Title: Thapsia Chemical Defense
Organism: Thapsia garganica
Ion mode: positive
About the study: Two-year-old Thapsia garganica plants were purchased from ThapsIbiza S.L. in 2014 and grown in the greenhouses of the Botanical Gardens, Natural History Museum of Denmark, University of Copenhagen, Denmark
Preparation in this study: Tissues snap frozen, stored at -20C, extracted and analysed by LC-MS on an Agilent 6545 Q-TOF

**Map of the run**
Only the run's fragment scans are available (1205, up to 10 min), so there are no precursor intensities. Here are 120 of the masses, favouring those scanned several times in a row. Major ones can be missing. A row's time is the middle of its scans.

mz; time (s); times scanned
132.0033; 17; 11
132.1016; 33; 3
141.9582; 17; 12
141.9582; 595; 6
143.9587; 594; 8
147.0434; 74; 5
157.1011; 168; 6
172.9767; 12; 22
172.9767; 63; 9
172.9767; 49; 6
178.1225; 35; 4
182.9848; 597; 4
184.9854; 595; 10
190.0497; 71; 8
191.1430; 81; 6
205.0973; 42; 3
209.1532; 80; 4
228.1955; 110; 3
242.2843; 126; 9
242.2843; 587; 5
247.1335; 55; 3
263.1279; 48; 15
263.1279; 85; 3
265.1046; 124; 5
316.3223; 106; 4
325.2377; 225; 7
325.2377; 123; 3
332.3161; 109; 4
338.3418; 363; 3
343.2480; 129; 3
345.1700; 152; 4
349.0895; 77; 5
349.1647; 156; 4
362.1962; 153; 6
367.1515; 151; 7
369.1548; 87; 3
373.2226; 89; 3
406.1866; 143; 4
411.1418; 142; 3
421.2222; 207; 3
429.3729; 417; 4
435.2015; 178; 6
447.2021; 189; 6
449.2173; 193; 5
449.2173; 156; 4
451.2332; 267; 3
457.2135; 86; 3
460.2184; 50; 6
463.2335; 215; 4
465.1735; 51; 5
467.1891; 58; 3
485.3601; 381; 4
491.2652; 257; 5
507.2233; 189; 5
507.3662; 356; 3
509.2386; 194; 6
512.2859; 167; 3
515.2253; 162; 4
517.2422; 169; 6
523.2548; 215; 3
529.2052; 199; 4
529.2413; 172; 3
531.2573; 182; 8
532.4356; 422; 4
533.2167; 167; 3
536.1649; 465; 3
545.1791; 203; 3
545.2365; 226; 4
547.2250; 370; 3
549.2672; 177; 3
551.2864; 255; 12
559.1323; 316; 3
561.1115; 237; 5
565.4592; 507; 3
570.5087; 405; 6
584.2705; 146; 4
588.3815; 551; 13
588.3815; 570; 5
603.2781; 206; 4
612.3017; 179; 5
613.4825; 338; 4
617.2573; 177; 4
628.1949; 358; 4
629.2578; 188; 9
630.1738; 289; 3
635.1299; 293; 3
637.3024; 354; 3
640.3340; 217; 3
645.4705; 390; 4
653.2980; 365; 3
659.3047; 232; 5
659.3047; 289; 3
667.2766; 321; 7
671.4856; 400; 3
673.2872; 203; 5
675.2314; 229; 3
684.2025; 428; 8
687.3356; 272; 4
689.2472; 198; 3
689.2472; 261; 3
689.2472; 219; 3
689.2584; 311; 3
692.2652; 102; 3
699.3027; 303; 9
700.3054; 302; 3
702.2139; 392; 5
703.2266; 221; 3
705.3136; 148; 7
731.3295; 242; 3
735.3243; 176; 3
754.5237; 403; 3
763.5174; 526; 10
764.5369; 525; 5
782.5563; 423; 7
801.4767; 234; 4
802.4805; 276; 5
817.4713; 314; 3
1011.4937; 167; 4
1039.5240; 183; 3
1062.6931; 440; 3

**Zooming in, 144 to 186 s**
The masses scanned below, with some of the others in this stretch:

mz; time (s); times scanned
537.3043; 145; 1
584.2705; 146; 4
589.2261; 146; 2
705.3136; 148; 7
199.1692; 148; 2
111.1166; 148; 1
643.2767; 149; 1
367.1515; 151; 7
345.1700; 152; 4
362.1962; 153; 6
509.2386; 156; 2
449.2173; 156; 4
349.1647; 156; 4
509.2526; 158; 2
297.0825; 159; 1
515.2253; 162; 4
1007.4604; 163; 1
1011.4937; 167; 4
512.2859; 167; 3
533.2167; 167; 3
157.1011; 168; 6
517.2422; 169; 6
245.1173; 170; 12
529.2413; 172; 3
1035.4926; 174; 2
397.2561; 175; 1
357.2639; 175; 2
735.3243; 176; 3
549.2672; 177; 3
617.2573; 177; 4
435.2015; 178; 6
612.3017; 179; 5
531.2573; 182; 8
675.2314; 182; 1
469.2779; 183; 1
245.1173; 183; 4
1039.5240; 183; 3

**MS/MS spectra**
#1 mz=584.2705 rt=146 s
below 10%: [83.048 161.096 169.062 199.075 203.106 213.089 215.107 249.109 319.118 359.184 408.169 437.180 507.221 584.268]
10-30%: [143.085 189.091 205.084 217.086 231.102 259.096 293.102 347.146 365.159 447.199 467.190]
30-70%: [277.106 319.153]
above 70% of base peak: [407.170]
Tentatively CC=C(C)C(=O)OC1C(C)=C2C(C1OC(C)=O)C(C)(OC(C)=O)CC(OC(=O)CCC)C1(O)C2OC(=O)C1(C)O or a related isomer (C28H38O12, [M+NH4]+). Confidence 0.51.
Possible structures for C28H38O12 [M+NH4]+ (probability): 26% CC=C(C)C(=O)OC1C(C)=C2C(C1OC(C)=O)C(C)(OC(C)=O)CC(OC(=O)CCC)C1(O)C2OC(=O)C1(C)O | 74% not listed
Peak formulas, by exact mass: 83.048 = C5H7O+ | 143.085 = C11H11+ | 161.096 = C11H13O+ | 189.091 = C12H13O2+ | 199.075 = C13H11O2+ | 203.106 = C13H15O2+ | 205.084 = C12H13O3+ | 215.107 = C14H15O2+ | 217.086 = C13H13O3+ | 231.102 = C14H15O3+ | 259.096 = C15H15O4+ | 277.106 = C15H17O5+ | 293.102 = C15H17O6+ | 319.118 = C17H19O6+ | 319.153 = C18H23O5+ | 347.146 = C19H23O6+ | 359.184 = C21H27O5+ | 365.159 = C19H25O7+ | 407.170 = C21H27O8+ | 447.199 = C24H31O8+ | 467.190 = C23H31O10+ | 507.221 = C26H35O10+ | 584.268 = precursor

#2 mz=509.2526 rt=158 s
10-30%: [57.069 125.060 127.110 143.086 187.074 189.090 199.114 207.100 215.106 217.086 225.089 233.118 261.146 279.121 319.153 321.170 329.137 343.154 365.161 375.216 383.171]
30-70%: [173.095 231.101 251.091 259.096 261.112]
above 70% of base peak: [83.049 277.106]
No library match. No confident formula. Low-mass fragments fit 143.086 C11H11+, 57.069 C4H9+.

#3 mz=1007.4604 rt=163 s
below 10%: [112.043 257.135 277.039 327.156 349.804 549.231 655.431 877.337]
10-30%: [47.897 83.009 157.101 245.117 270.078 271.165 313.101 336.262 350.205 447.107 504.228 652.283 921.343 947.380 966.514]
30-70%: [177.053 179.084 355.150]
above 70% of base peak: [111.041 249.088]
Ion formula probably C52H72NaO18+. A better scan would help confirm this. Confidence 0.84.
Peak formulas, by exact mass: 111.041 = C4H8NaO2+ | 157.101 = C12H13+ | 177.053 = C8H10NaO3+ | 245.117 = C15H17O3+ | 249.088 = C15H14NaO2+ | 257.135 = C11H22NaO5+ | 271.165 = C16H24NaO2+ | 327.156 = C18H24NaO4+ | 355.150 = C19H24NaO5+ | 921.343 = C46H58NaO18+

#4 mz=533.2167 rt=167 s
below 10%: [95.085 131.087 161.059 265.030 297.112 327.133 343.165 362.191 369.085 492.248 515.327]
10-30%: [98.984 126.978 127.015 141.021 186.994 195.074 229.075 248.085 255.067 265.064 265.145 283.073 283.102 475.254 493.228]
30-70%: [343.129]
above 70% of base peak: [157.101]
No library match. No confident formula. Low-mass fragments fit 157.101 C12H13+, 95.085 C7H11+.

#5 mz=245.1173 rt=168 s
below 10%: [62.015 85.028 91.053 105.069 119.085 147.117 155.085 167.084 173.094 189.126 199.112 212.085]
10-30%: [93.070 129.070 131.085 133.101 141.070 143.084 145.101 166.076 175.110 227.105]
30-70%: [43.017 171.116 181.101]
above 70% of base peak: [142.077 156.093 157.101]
The ion is C15H17O3+. Confidence 1.00.
Peak formulas, by exact mass: 43.017 = C2H3O+ | 85.028 = C4H5O2+ | 93.070 = C7H9+ | 105.069 = C8H9+ | 119.085 = C9H11+ | 129.070 = C10H9+ | 131.085 = C10H11+ | 133.101 = C10H13+ | 141.070 = C11H9+ | 142.077 = C11H10+• | 143.084 = C11H11+ | 145.101 = C11H13+ | 147.117 = C11H15+ | 155.085 = C12H11+ | 156.093 = C12H12+• | 157.101 = C12H13+ | 167.084 = C13H11+ | 171.116 = C13H15+ | 175.110 = C12H15O+ | 181.101 = C14H13+ | 189.126 = C13H17O+ | 199.112 = C14H15O+ | 227.105 = C15H15O2+

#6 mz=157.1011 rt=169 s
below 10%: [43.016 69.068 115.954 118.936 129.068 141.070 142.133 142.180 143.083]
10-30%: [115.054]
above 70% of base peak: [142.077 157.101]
The ion is C12H13+. Confidence 1.00.
Peak formulas, by exact mass: 115.054 = C9H7+ | 141.070 = C11H9+ | 142.077 = C11H10+• | 157.101 = precursor

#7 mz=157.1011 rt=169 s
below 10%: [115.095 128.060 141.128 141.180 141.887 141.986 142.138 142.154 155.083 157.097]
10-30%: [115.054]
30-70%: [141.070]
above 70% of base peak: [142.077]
The ion is C12H13+. Confidence 1.00.
Peak formulas, by exact mass: 115.054 = C9H7+ | 141.070 = C11H9+ | 142.077 = C11H10+•

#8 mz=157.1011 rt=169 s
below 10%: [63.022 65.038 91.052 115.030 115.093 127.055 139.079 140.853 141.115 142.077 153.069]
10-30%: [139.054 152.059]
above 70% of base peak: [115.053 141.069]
The ion is C12H13+. Confidence 1.00.
Peak formulas, by exact mass: 63.022 = C5H3+ | 65.038 = C5H5+ | 115.053 = C9H7+ | 127.055 = C10H7+ | 141.069 = C11H9+

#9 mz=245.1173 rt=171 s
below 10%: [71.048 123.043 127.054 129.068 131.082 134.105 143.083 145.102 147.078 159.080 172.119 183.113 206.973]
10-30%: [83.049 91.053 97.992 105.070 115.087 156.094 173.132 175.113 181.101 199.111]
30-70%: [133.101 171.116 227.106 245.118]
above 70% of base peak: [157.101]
The ion is C15H17O3+. Confidence 1.00.
Peak formulas, by exact mass: 71.048 = C4H7O+ | 83.049 = C5H7O+ | 91.053 = C7H7+ | 105.070 = C8H9+ | 123.043 = C7H7O2+ | 127.054 = C10H7+ | 133.101 = C10H13+ | 145.102 = C11H13+ | 156.094 = C12H12+• | 157.101 = C12H13+ | 159.080 = C11H11O+ | 171.116 = C13H15+ | 173.132 = C13H17+ | 175.113 = C12H15O+ | 181.101 = C14H13+ | 199.111 = C14H15O+ | 227.106 = C15H15O2+ | 245.118 = precursor

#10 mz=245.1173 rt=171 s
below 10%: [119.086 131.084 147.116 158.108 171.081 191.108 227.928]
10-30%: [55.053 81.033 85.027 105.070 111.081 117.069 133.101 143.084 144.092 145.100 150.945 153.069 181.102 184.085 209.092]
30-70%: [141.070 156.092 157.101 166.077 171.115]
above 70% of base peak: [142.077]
The ion is C15H17O3+. Confidence 1.00.
Peak formulas, by exact mass: 55.053 = C4H7+ | 81.033 = C5H5O+ | 105.070 = C8H9+ | 111.081 = C7H11O+ | 117.069 = C9H9+ | 119.086 = C9H11+ | 133.101 = C10H13+ | 141.070 = C11H9+ | 142.077 = C11H10+• | 144.092 = C11H12+• | 145.100 = C11H13+ | 147.116 = C11H15+ | 153.069 = C12H9+ | 156.092 = C12H12+• | 157.101 = C12H13+ | 166.077 = C13H10+• | 171.081 = C12H11O+ | 171.115 = C13H15+ | 181.102 = C14H13+

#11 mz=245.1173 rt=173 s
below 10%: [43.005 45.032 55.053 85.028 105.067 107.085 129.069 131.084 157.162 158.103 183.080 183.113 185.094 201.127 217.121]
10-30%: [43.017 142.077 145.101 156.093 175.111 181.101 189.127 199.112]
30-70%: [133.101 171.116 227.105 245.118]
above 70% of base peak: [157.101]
The ion is C15H17O3+. Confidence 1.00.
Peak formulas, by exact mass: 43.017 = C2H3O+ | 55.053 = C4H7+ | 85.028 = C4H5O2+ | 107.085 = C8H11+ | 129.069 = C10H9+ | 131.084 = C10H11+ | 133.101 = C10H13+ | 142.077 = C11H10+• | 145.101 = C11H13+ | 156.093 = C12H12+• | 157.101 = C12H13+ | 171.116 = C13H15+ | 175.111 = C12H15O+ | 181.101 = C14H13+ | 189.127 = C13H17O+ | 199.112 = C14H15O+ | 217.121 = C14H17O2+ | 227.105 = C15H15O2+ | 245.118 = precursor

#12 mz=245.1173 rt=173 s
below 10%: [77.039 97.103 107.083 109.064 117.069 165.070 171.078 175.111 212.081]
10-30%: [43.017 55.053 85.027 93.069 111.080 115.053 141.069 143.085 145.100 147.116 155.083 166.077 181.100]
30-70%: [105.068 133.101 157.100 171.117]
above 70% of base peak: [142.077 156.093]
The ion is C15H17O3+. Confidence 1.00.
Peak formulas, by exact mass: 43.017 = C2H3O+ | 55.053 = C4H7+ | 77.039 = C6H5+ | 93.069 = C7H9+ | 109.064 = C7H9O+ | 111.080 = C7H11O+ | 115.053 = C9H7+ | 117.069 = C9H9+ | 133.101 = C10H13+ | 141.069 = C11H9+ | 142.077 = C11H10+• | 143.085 = C11H11+ | 145.100 = C11H13+ | 147.116 = C11H15+ | 156.093 = C12H12+• | 157.100 = C12H13+ | 165.070 = C13H9+ | 166.077 = C13H10+• | 171.117 = C13H15+ | 175.111 = C12H15O+ | 181.100 = C14H13+

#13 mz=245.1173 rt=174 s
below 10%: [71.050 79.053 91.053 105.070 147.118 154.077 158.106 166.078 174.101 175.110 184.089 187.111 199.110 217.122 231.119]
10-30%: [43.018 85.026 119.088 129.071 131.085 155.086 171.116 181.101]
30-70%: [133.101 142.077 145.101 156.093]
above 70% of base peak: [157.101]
The ion is C15H17O3+. Confidence 1.00.
Peak formulas, by exact mass: 43.018 = C2H3O+ | 71.050 = C4H7O+ | 79.053 = C6H7+ | 105.070 = C8H9+ | 131.085 = C10H11+ | 133.101 = C10H13+ | 142.077 = C11H10+• | 145.101 = C11H13+ | 155.086 = C12H11+ | 156.093 = C12H12+• | 157.101 = C12H13+ | 171.116 = C13H15+ | 175.110 = C12H15O+ | 181.101 = C14H13+ | 187.111 = C13H15O+ | 199.110 = C14H15O+ | 217.122 = C14H17O2+

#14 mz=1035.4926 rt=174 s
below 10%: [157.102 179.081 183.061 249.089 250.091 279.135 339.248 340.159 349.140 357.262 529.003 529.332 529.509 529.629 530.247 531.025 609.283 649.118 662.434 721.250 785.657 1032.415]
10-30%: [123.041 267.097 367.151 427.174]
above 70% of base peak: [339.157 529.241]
The ion is C54H76NaO18+. Confidence 0.93.
Peak formulas, by exact mass: 123.041 = C5H8NaO2+ | 249.089 = C15H14NaO2+ | 267.097 = C15H16NaO3+ | 279.135 = C17H20NaO2+ | 367.151 = C20H24NaO5+

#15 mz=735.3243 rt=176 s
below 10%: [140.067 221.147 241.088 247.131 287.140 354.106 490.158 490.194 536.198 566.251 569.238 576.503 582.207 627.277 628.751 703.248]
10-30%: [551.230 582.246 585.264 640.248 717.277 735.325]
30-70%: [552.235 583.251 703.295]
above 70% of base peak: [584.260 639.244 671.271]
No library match. Formula candidates: C39H51N4O6S2+, score 0.20. Mass differences fit CH4O to 703.295.

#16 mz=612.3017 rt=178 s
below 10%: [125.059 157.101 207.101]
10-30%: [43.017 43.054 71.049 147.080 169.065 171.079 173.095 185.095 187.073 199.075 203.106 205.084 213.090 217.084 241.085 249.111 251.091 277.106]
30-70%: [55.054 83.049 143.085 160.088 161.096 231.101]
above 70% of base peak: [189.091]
Ion C30H46NO12+, likely [M+NH4]+ of C30H42O12; structure open. Confidence 0.95. Likely class: Carboxylic acids and derivatives.
Possible structures for C30H42O12 [M+NH4]+ (probability): 43% CC=C(C)C(=O)OC1C(C)=C2C(C1OC(=O)CCC)C(C)(OC(C)=O)CC(OC(=O)CCC)C1(O)C2OC(=O)C1(C)O | 57% not listed
Peak formulas, by exact mass: 43.017 = C2H3O+ | 43.054 = C3H7+ | 55.054 = C4H7+ | 71.049 = C4H7O+ | 83.049 = C5H7O+ | 125.059 = C7H9O2+ | 143.085 = C11H11+ | 147.080 = C10H11O+ | 157.101 = C12H13+ | 160.088 = C11H12O+• | 161.096 = C11H13O+ | 169.065 = C12H9O+ | 171.079 = C12H11O+ | 173.095 = C12H13O+ | 185.095 = C13H13O+ | 189.091 = C12H13O2+ | 199.075 = C13H11O2+ | 203.106 = C13H15O2+ | 205.084 = C12H13O3+ | 207.101 = C12H15O3+ | 213.090 = C14H13O2+ | 217.084 = C13H13O3+ | 231.101 = C14H15O3+ | 241.085 = C15H13O3+ | 249.111 = C14H17O4+ | 251.091 = C13H15O5+ | 277.106 = C15H17O5+

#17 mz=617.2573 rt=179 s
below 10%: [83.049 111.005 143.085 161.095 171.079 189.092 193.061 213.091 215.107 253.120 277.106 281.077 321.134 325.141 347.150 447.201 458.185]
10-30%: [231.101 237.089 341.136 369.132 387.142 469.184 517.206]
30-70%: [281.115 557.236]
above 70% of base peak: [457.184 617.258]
Elutes with scan 16, and the two masses fit one molecule, C30H42O12, as [M+NH4]+ there and [M+Na]+ here. Likely CC=C(C)C(=O)OC1C(C)=C2C(C1OC(=O)CCC)C(C)(OC(C)=O)CC(OC(=O)CCC)C1(O)C2OC(=O)C1(C)O (C30H42O12, [M+Na]+). Confidence 0.71.
Possible structures for C30H42O12 [M+Na]+ (probability): 71% CC=C(C)C(=O)OC1C(C)=C2C(C1OC(=O)CCC)C(C)(OC(C)=O)CC(OC(=O)CCC)C1(O)C2OC(=O)C1(C)O | 29% not listed
Peak formulas, by exact mass: 83.049 = C5H7O+ (piece *C(=O)C(C)=CC) | 143.085 = C11H11+ | 161.095 = C11H13O+ | 171.079 = C12H11O+ | 189.092 = C12H13O2+ | 193.061 = C12H10NaO+ | 213.091 = C14H13O2+ | 215.107 = C14H15O2+ | 231.101 = C14H15O3+ | 237.089 = C14H14NaO2+ | 277.106 = C15H17O5+ | 281.077 = C15H14NaO4+ | 281.115 = C16H18NaO3+ | 321.134 = C17H21O6+ | 347.150 = C19H23O6+ | 469.184 = C24H30NaO8+ | 557.236 = C28H38NaO10+ | 617.258 = precursor

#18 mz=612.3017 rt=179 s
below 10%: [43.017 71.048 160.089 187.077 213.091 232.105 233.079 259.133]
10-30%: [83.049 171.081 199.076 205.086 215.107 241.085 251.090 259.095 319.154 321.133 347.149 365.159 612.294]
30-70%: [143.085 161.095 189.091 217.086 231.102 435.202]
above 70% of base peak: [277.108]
Appears at about the same time as scan 17, and together they fit one molecule, C30H42O12, as [M+Na]+ there and [M+NH4]+ here. The ion is then C30H46NO12+.
Possible structures for C30H42O12 [M+NH4]+ (probability): 43% CC=C(C)C(=O)OC1C(C)=C2C(C1OC(=O)CCC)C(C)(OC(C)=O)CC(OC(=O)CCC)C1(O)C2OC(=O)C1(C)O | 57% not listed
Peak formulas, by exact mass: 43.017 = C2H3O+ | 71.048 = C4H7O+ | 83.049 = C5H7O+ | 143.085 = C11H11+ | 161.095 = C11H13O+ | 171.081 = C12H11O+ | 187.077 = C12H11O2+ | 189.091 = C12H13O2+ | 199.076 = C13H11O2+ | 205.086 = C12H13O3+ | 213.091 = C14H13O2+ | 215.107 = C14H15O2+ | 217.086 = C13H13O3+ | 231.102 = C14H15O3+ | 233.079 = C13H13O4+ | 241.085 = C15H13O3+ | 251.090 = C13H15O5+ | 259.095 = C15H15O4+ | 259.133 = C16H19O3+ | 277.108 = C15H17O5+ | 319.154 = C18H23O5+ | 321.133 = C17H21O6+ | 347.149 = C19H23O6+ | 365.159 = C19H25O7+ | 435.202 = C23H31O8+ | 612.294 = precursor

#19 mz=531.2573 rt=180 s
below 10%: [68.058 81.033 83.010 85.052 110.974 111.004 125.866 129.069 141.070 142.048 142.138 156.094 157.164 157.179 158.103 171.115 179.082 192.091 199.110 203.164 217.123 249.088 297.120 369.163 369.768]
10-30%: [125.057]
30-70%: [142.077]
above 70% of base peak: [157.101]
Ion C27H40NaO9+, likely [M+Na]+ of C27H40O9; structure open. This ion alone may not settle the call. Confidence 0.81.
Peak formulas, by exact mass: 125.057 = C5H10NaO2+ | 129.069 = C10H9+ | 141.070 = C11H9+ | 142.077 = C11H10+• | 157.101 = C12H13+ | 249.088 = C15H14NaO2+

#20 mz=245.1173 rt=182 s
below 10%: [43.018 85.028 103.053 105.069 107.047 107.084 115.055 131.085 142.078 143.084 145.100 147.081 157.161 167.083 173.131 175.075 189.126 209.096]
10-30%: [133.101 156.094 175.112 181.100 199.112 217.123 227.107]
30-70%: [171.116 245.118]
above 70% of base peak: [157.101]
The ion is C15H17O3+. Confidence 1.00.
Peak formulas, by exact mass: 43.018 = C2H3O+ | 105.069 = C8H9+ | 131.085 = C10H11+ | 133.101 = C10H13+ | 156.094 = C12H12+• | 157.101 = C12H13+ | 171.116 = C13H15+ | 173.131 = C13H17+ | 175.112 = C12H15O+ | 181.100 = C14H13+ | 189.126 = C13H17O+ | 199.112 = C14H15O+ | 217.123 = C14H17O2+ | 227.107 = C15H15O2+ | 245.118 = precursor

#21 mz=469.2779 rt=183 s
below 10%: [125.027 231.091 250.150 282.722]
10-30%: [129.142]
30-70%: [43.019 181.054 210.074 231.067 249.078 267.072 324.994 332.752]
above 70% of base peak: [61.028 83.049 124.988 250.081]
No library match. No confident formula. Low-mass fragments fit 61.028 C2H5O2+, 43.019 C2H3O+.

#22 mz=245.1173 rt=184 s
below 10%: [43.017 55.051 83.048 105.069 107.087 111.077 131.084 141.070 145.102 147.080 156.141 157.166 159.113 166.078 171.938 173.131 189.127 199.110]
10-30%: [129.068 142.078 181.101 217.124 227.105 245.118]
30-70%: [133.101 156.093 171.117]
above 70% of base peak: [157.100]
The ion is C15H17O3+. Confidence 1.00.
Peak formulas, by exact mass: 43.017 = C2H3O+ | 105.069 = C8H9+ | 131.084 = C10H11+ | 133.101 = C10H13+ | 141.070 = C11H9+ | 142.078 = C11H10+• | 145.102 = C11H13+ | 147.080 = C10H11O+ | 156.093 = C12H12+• | 157.100 = C12H13+ | 171.117 = C13H15+ | 181.101 = C14H13+ | 227.105 = C15H15O2+ | 245.118 = precursor

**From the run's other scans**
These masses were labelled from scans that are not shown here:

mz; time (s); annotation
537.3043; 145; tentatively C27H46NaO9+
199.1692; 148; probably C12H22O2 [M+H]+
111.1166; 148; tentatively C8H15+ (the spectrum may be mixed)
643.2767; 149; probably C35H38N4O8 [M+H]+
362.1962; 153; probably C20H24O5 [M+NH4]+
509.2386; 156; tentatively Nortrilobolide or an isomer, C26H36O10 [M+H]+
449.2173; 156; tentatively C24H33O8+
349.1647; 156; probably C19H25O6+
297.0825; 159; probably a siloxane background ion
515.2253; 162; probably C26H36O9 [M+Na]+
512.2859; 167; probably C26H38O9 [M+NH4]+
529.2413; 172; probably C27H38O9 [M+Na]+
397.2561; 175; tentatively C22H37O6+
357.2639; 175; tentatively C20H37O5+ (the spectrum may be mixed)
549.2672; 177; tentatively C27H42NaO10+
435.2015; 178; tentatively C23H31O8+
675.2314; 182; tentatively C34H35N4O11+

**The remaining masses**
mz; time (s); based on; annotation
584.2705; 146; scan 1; tentatively CC=C(C)C(=O)OC1C(C)=C2C(C1OC(C)=O)C(C)(OC(C)=O)CC(OC(=O)CCC)C1(O)C2OC(=O)C1(C)O or an isomer, C28H38O12 [M+NH4]+
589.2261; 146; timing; probably [M+Na]+ of the molecule that gives 584.2705 (C28H38O12)
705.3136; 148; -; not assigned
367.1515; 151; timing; probably [M+Na]+ of the molecule that gives 362.1962 (C20H24O5)
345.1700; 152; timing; probably [M+H]+ of the molecule that gives 362.1962 (C20H24O5)
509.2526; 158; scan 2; not assigned
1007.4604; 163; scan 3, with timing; probably [2M+Na]+ of the molecule that gives 515.2253 (C26H36O9)
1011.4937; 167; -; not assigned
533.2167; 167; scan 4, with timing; probably [M+K]+ of the molecule that gives 512.2859 (C26H38O9)
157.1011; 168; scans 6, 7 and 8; C12H13+
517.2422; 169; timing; probably [M+Na]+ of the molecule that gives 512.2859 (C26H38O9)
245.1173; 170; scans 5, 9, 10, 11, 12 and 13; C15H17O3+
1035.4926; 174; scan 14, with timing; probably [2M+Na]+ of the molecule that gives 529.2413 (C27H38O9)
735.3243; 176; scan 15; not assigned
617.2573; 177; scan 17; likely CC=C(C)C(=O)OC1C(C)=C2C(C1OC(=O)CCC)C(C)(OC(C)=O)CC(OC(=O)CCC)C1(O)C2OC(=O)C1(C)O, C30H42O12 [M+Na]+
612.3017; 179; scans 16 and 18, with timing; probably [M+NH4]+ of the molecule that gives 617.2573 (C30H42O12)
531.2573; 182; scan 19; probably C27H40O9 [M+Na]+
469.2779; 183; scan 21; not assigned
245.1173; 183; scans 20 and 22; C15H17O3+
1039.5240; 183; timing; probably [2M+Na]+ of the molecule that gives 531.2573 (C27H40O9)

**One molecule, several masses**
- At 146 s, 2 masses probably come from one molecule, tentatively CC=C(C)C(=O)OC1C(C)=C2C(C1OC(C)=O)C(C)(OC(C)=O)CC(OC(=O)CCC)C1(O)C2OC(=O)C1(C)O or an isomer (C28H38O12): 584.2705 [M+NH4]+ and 589.2261 [M+Na]+.
- At 153 s, 3 masses probably come from one molecule, C20H24O5: 362.1962 [M+NH4]+, 345.1700 [M+H]+ and 367.1515 [M+Na]+.
- At 162 s, 2 masses probably come from one molecule, C26H36O9: 515.2253 [M+Na]+ and 1007.4604 [2M+Na]+.
- At 167 s, 3 masses probably come from one molecule, C26H38O9: 512.2859 [M+NH4]+, 517.2422 [M+Na]+ and 533.2167 [M+K]+.
- At 172 s, 2 masses probably come from one molecule, C27H38O9: 529.2413 [M+Na]+ and 1035.4926 [2M+Na]+.
- At 177 s, 2 masses probably come from one molecule, likely CC=C(C)C(=O)OC1C(C)=C2C(C1OC(=O)CCC)C(C)(OC(C)=O)CC(OC(=O)CCC)C1(O)C2OC(=O)C1(C)O (C30H42O12): 617.2573 [M+Na]+ and 612.3017 [M+NH4]+.
- At 182 s, 2 masses probably come from one molecule, C27H40O9: 531.2573 [M+Na]+ and 1039.5240 [2M+Na]+.